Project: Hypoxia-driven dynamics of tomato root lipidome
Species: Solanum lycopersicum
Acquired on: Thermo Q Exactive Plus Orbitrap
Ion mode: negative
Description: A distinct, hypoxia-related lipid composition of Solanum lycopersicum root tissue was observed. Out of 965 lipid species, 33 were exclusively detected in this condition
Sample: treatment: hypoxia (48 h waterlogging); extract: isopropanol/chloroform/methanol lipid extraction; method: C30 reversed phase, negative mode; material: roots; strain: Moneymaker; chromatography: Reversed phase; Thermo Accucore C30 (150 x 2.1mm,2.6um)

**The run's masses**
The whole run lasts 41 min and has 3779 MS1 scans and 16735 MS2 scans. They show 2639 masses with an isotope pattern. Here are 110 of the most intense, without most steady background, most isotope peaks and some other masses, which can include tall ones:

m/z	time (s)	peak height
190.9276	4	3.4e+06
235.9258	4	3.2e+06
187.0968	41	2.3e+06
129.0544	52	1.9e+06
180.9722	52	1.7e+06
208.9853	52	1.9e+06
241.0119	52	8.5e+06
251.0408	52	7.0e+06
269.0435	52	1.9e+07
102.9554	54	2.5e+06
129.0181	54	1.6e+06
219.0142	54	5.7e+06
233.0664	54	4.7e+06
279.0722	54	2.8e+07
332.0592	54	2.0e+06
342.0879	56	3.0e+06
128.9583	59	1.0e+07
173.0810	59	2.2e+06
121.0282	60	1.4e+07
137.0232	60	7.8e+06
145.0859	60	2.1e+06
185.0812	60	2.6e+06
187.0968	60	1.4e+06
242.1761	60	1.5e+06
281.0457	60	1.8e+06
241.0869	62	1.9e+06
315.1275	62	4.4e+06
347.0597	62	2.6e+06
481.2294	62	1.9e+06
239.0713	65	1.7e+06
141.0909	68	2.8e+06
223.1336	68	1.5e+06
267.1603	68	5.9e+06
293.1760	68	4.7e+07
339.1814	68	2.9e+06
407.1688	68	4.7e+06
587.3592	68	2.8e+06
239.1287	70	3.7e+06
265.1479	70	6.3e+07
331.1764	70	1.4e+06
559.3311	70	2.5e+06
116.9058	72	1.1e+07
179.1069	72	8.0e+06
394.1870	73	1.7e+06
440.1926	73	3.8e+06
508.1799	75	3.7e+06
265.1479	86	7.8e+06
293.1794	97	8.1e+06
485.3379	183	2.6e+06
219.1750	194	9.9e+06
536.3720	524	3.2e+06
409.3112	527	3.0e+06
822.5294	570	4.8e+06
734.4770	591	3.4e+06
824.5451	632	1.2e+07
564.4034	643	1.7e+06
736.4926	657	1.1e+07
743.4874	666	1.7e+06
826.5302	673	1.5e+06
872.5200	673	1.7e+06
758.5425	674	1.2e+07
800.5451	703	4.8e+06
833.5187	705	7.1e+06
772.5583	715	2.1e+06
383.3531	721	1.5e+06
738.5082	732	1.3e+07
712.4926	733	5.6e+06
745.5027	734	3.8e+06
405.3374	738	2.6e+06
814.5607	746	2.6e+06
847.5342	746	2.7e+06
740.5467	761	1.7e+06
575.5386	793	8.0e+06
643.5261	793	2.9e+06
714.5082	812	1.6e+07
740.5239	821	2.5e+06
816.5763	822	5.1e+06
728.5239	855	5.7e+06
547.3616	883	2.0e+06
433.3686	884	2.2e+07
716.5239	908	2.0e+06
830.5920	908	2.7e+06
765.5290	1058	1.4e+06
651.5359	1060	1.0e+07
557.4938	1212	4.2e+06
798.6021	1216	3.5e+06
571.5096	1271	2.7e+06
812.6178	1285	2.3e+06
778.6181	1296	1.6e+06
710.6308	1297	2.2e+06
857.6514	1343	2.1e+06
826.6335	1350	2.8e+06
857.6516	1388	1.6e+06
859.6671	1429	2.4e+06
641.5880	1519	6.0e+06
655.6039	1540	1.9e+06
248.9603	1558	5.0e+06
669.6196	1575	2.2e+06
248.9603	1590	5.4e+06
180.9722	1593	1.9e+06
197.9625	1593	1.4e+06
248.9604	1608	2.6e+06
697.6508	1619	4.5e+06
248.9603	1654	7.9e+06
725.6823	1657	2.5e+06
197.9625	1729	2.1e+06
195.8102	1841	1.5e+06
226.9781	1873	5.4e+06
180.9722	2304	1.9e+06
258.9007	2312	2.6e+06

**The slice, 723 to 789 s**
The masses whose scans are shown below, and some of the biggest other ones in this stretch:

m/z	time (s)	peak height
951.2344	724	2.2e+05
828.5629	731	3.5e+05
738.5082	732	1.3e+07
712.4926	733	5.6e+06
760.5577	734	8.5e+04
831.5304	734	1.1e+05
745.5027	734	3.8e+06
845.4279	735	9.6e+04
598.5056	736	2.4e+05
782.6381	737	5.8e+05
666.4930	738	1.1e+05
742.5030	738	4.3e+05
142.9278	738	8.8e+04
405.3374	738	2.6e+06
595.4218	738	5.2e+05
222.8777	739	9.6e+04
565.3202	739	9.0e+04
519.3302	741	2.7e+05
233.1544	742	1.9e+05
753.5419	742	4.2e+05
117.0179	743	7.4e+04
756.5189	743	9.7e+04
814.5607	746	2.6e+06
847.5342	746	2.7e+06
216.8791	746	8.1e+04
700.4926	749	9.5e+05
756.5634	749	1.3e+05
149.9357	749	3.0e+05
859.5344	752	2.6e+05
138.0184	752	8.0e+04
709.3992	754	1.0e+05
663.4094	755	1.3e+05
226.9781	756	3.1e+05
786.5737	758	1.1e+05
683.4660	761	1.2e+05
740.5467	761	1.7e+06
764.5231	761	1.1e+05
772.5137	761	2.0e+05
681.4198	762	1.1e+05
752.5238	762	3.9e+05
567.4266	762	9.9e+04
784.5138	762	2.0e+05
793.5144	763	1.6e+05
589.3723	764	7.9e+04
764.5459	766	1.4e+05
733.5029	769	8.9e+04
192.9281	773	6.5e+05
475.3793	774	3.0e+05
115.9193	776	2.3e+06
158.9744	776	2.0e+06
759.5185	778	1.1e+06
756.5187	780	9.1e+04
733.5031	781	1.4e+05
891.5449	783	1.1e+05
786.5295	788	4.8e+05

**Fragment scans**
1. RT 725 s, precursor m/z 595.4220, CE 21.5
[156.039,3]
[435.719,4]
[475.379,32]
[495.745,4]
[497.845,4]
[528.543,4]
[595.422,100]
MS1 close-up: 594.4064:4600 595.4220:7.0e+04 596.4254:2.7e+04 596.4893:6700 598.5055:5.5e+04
Best ion formula, uncertain: C34H59O8-. This scan alone may not settle the call.
Peaks:
475.379: C30H51O4-
595.422: precursor

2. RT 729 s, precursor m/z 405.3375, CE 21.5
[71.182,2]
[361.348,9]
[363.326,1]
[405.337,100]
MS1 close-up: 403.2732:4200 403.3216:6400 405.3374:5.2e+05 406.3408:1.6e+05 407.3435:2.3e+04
C26H45O3-; most likely C26H46O3 as [M-H]-. No structure assigned.
Chance of each structure for C26H46O3 [M-H]-:
CCCCCCCCCCCCCCCCCCCCCc1cc(O)cc(=O)o1 (in silico) (0.14)
none of these (0.86)
Peaks:
361.348: C25H45O- (CO2 lost)
363.326: C24H43O2- (C2H2O lost)
405.337: precursor

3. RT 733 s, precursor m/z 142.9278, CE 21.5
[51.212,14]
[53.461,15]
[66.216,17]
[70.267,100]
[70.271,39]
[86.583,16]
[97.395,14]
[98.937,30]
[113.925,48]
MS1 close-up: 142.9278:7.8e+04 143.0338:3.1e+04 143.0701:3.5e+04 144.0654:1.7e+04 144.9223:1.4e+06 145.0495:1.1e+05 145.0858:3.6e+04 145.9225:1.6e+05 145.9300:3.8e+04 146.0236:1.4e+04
Likely inorganic or metal-containing ion. This scan alone may not settle the call.

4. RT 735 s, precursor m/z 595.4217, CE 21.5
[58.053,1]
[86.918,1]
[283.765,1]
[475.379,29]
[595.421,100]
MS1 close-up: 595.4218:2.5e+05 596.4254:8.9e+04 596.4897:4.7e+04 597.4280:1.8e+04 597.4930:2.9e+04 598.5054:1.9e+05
Best ion formula, uncertain: C34H59O8-.
Peaks:
475.379: C30H51O4-
595.421: precursor

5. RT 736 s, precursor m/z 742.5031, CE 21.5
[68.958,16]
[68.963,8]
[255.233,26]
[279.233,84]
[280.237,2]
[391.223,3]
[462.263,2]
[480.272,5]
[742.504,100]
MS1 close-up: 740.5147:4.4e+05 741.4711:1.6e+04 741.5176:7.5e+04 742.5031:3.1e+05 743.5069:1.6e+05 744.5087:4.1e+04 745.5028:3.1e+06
C40H73NO9P-; most likely C40H74NO9P as [M-H]-. No structure assigned. Class: Glycerophospholipids.
Chance of each structure for C40H74NO9P [M-H]-:
CCCCCC=CCC=CCCCCCCCC(=O)OC(COC(=O)CCCCCCCCCCCCCCC)COP(=O)(O)OCCNC=O (in silico) (0.16)
none of these (0.84)
Peaks:
255.233: C16H31O2-
279.233: C18H31O2-
480.272: C22H43NO8P-
742.504: precursor

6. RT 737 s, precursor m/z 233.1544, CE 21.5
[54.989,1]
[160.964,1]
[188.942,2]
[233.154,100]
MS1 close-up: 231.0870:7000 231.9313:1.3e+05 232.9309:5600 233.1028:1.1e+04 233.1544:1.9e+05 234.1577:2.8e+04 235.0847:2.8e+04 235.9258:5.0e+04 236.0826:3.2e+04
Best ion formula, uncertain: C15H21O2-. This scan alone may not settle the call.

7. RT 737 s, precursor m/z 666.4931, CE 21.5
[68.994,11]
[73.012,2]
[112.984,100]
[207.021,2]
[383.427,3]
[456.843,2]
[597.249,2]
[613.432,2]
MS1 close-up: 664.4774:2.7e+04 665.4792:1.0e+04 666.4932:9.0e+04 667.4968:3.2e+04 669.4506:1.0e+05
Best ion formula, uncertain: C36H69NNaO8-. Another ion of the same compound would help confirm this.

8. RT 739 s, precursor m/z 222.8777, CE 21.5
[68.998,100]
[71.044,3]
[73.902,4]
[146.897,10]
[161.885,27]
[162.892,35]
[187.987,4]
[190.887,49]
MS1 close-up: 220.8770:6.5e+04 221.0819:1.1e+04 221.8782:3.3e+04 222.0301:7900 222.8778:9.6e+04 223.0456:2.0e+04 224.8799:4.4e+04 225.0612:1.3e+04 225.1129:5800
Likely inorganic or metal-containing ion.

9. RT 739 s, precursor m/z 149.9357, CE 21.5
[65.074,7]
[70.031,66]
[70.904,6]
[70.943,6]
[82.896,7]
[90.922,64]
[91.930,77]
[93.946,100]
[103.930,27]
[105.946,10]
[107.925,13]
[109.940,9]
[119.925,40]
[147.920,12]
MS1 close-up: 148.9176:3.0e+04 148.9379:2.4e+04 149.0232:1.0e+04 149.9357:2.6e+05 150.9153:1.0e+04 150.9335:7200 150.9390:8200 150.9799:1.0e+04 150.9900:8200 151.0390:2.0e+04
Likely inorganic or metal-containing ion.

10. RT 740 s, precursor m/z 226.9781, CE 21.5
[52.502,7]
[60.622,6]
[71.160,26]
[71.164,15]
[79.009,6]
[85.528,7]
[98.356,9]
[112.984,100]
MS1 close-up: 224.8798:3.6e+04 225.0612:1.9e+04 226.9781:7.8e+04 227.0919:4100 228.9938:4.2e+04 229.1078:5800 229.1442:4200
Likely inorganic or metal-containing ion. This scan alone may not settle the call.

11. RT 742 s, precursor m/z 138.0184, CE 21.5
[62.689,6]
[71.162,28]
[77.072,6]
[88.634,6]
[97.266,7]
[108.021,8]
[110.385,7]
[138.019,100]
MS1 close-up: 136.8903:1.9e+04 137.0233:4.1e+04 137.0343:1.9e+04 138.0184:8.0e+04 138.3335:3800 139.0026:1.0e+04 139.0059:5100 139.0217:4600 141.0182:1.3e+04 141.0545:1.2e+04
Likely inorganic or metal-containing ion. This scan alone may not settle the call.

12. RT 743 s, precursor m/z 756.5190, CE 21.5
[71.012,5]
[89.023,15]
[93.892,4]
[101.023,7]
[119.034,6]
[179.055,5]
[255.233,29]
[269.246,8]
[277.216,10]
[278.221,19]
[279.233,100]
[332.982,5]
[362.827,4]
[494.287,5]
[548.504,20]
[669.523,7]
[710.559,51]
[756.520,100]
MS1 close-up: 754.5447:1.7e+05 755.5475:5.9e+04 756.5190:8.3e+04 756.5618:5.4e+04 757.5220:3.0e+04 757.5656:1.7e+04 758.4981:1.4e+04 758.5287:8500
Probably PE 36:3;O, C41H76NO9P, as [M-H]-.
Peaks:
119.034: C4H7O4-
255.233: C16H31O2-
277.216: C18H29O2-
279.233: C18H31O2-
548.504: C35H66NO3-
669.523: C39H74O6P- (C2HNO3 lost)
756.520: precursor

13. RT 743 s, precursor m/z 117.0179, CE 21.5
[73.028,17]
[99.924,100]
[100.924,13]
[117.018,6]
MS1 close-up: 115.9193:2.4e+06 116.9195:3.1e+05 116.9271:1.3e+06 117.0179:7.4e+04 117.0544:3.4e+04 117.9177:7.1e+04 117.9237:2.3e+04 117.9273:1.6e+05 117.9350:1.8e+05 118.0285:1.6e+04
Likely inorganic or metal-containing ion. The spectrum may be mixed.

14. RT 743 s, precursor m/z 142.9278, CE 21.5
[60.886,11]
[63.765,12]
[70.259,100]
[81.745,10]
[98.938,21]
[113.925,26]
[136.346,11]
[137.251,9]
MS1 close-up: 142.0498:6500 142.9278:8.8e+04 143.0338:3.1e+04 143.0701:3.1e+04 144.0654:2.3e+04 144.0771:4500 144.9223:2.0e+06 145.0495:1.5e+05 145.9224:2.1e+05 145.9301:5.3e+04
Likely inorganic or metal-containing ion. This scan alone may not settle the call.

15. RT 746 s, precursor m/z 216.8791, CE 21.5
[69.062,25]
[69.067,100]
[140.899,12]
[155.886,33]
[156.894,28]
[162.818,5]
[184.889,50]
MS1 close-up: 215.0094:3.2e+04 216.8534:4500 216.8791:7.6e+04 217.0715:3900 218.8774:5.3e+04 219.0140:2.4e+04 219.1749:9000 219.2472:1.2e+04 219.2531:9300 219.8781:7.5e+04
Likely inorganic or metal-containing ion.

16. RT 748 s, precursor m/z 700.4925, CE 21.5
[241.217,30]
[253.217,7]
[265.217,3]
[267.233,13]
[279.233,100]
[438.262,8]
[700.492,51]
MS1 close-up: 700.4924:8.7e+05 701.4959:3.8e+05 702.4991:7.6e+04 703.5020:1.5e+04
Level 3: PE 15:0_18:2 | C38H72NO8P | [M-H]-. Double-bond positions are not determined.
Peaks:
241.217: C15H29O2-
253.217: C16H29O2-
267.233: C17H31O2-
279.233: C18H31O2-
438.262: C20H41NO7P-
700.492: precursor

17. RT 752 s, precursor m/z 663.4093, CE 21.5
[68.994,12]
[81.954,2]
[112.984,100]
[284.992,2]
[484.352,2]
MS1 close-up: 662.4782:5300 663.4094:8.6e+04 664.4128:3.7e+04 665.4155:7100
Best ion formula, uncertain: C35H60NaO10-. Another ion of the same compound would help confirm this.

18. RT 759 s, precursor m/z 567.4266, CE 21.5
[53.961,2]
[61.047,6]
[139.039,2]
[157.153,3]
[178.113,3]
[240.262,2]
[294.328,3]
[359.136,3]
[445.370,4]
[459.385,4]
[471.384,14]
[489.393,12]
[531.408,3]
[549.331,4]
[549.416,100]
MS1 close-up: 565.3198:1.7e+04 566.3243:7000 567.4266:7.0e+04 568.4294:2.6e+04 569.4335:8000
Precursor loses H2O to 549.416. Ranked ion formulas (unconfirmed): C33H59O7-, score 0.95. If right, neutral C33H60O7, [M-H]-. Under C33H59O7-: peaks explained: 549.416 C33H57O6-, 489.393 C31H53O4-, 471.384 C31H51O3-, 459.385 C30H51O3-. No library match.

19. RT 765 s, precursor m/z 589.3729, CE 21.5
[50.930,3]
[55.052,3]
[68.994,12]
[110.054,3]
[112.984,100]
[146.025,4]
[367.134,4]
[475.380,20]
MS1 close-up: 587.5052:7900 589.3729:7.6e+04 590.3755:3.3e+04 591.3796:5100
Best ion formula, uncertain: C32H52F3O6-. Another ion of the same compound would help confirm this.

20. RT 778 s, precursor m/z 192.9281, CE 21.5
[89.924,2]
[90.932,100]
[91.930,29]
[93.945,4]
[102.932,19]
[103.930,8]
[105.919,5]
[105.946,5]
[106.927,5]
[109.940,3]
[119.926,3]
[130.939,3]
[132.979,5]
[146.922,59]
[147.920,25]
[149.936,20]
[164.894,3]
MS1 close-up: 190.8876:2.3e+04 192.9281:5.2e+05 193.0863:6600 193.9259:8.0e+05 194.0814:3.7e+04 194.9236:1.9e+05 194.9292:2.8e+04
Likely inorganic or metal-containing ion.

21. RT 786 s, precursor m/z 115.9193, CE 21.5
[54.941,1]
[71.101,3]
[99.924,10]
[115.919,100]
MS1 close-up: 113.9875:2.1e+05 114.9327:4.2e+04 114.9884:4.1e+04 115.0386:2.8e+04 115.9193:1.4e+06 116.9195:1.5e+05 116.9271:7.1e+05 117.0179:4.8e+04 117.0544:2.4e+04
Likely inorganic or metal-containing ion. This scan alone may not settle the call.

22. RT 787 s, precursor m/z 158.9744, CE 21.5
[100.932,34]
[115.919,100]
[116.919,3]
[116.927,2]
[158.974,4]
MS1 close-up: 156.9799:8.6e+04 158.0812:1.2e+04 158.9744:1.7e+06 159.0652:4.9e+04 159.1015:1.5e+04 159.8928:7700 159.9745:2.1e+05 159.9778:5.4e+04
Likely inorganic or metal-containing ion.

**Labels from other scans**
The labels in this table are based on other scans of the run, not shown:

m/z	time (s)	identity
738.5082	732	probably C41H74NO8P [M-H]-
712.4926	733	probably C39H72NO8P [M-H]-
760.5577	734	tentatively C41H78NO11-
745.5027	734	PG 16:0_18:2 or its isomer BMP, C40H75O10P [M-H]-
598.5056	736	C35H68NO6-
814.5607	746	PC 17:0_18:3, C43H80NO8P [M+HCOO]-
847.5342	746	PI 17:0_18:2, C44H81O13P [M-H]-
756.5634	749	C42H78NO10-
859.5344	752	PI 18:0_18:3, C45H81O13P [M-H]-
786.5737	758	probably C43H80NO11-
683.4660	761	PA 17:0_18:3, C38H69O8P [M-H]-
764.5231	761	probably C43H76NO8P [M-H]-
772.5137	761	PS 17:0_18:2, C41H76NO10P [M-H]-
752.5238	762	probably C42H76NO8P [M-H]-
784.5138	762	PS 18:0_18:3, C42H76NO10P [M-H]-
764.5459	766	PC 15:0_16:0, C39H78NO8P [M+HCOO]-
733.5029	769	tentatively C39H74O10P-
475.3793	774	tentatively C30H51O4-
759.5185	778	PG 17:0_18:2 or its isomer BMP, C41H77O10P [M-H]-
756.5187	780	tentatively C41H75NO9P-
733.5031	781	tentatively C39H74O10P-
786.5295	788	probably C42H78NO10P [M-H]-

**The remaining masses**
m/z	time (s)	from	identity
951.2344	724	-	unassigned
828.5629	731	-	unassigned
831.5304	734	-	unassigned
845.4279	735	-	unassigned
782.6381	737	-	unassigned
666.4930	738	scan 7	tentatively C36H69NNaO8-
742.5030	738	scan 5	probably C40H74NO9P [M-H]-
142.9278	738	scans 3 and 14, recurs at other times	probably an inorganic or metal-containing ion (perhaps background, or a peak's tail)
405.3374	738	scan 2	probably C26H46O3 [M-H]-
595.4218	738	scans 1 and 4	tentatively C34H59O8-
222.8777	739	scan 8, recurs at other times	probably an inorganic or metal-containing ion (perhaps background, or a peak's tail)
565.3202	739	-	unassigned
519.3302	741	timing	probably [M+CF3COO]- of the molecule that gives 405.3374 (C26H46O3)
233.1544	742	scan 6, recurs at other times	tentatively C15H21O2- (perhaps background, or a peak's tail)
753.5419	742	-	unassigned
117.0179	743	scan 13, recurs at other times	probably an inorganic or metal-containing ion (perhaps background, or a peak's tail)
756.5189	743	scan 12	likely PE 36:3;O, C41H76NO9P [M-H]-
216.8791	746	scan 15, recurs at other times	probably an inorganic or metal-containing ion (perhaps background, or a peak's tail)
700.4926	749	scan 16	PE 15:0_18:2, C38H72NO8P [M-H]-
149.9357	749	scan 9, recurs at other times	probably an inorganic or metal-containing ion (perhaps background, or a peak's tail)
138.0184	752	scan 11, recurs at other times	probably an inorganic or metal-containing ion (perhaps background, or a peak's tail)
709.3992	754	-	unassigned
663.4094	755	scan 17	tentatively C35H60NaO10-
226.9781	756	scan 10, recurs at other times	probably an inorganic or metal-containing ion (perhaps background, or a peak's tail)
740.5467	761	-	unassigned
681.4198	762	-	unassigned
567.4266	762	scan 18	unassigned
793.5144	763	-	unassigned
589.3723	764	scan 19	tentatively C32H52F3O6-
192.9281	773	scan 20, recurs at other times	probably an inorganic or metal-containing ion (perhaps background, or a peak's tail)
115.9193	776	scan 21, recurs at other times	probably an inorganic or metal-containing ion (perhaps background, or a peak's tail)
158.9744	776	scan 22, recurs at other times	probably an inorganic or metal-containing ion (perhaps background, or a peak's tail)
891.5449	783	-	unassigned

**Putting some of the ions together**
- At 738 s, 2 masses probably come from one molecule, C26H46O3: 405.3374 [M-H]- and 519.3302 [M+CF3COO]-.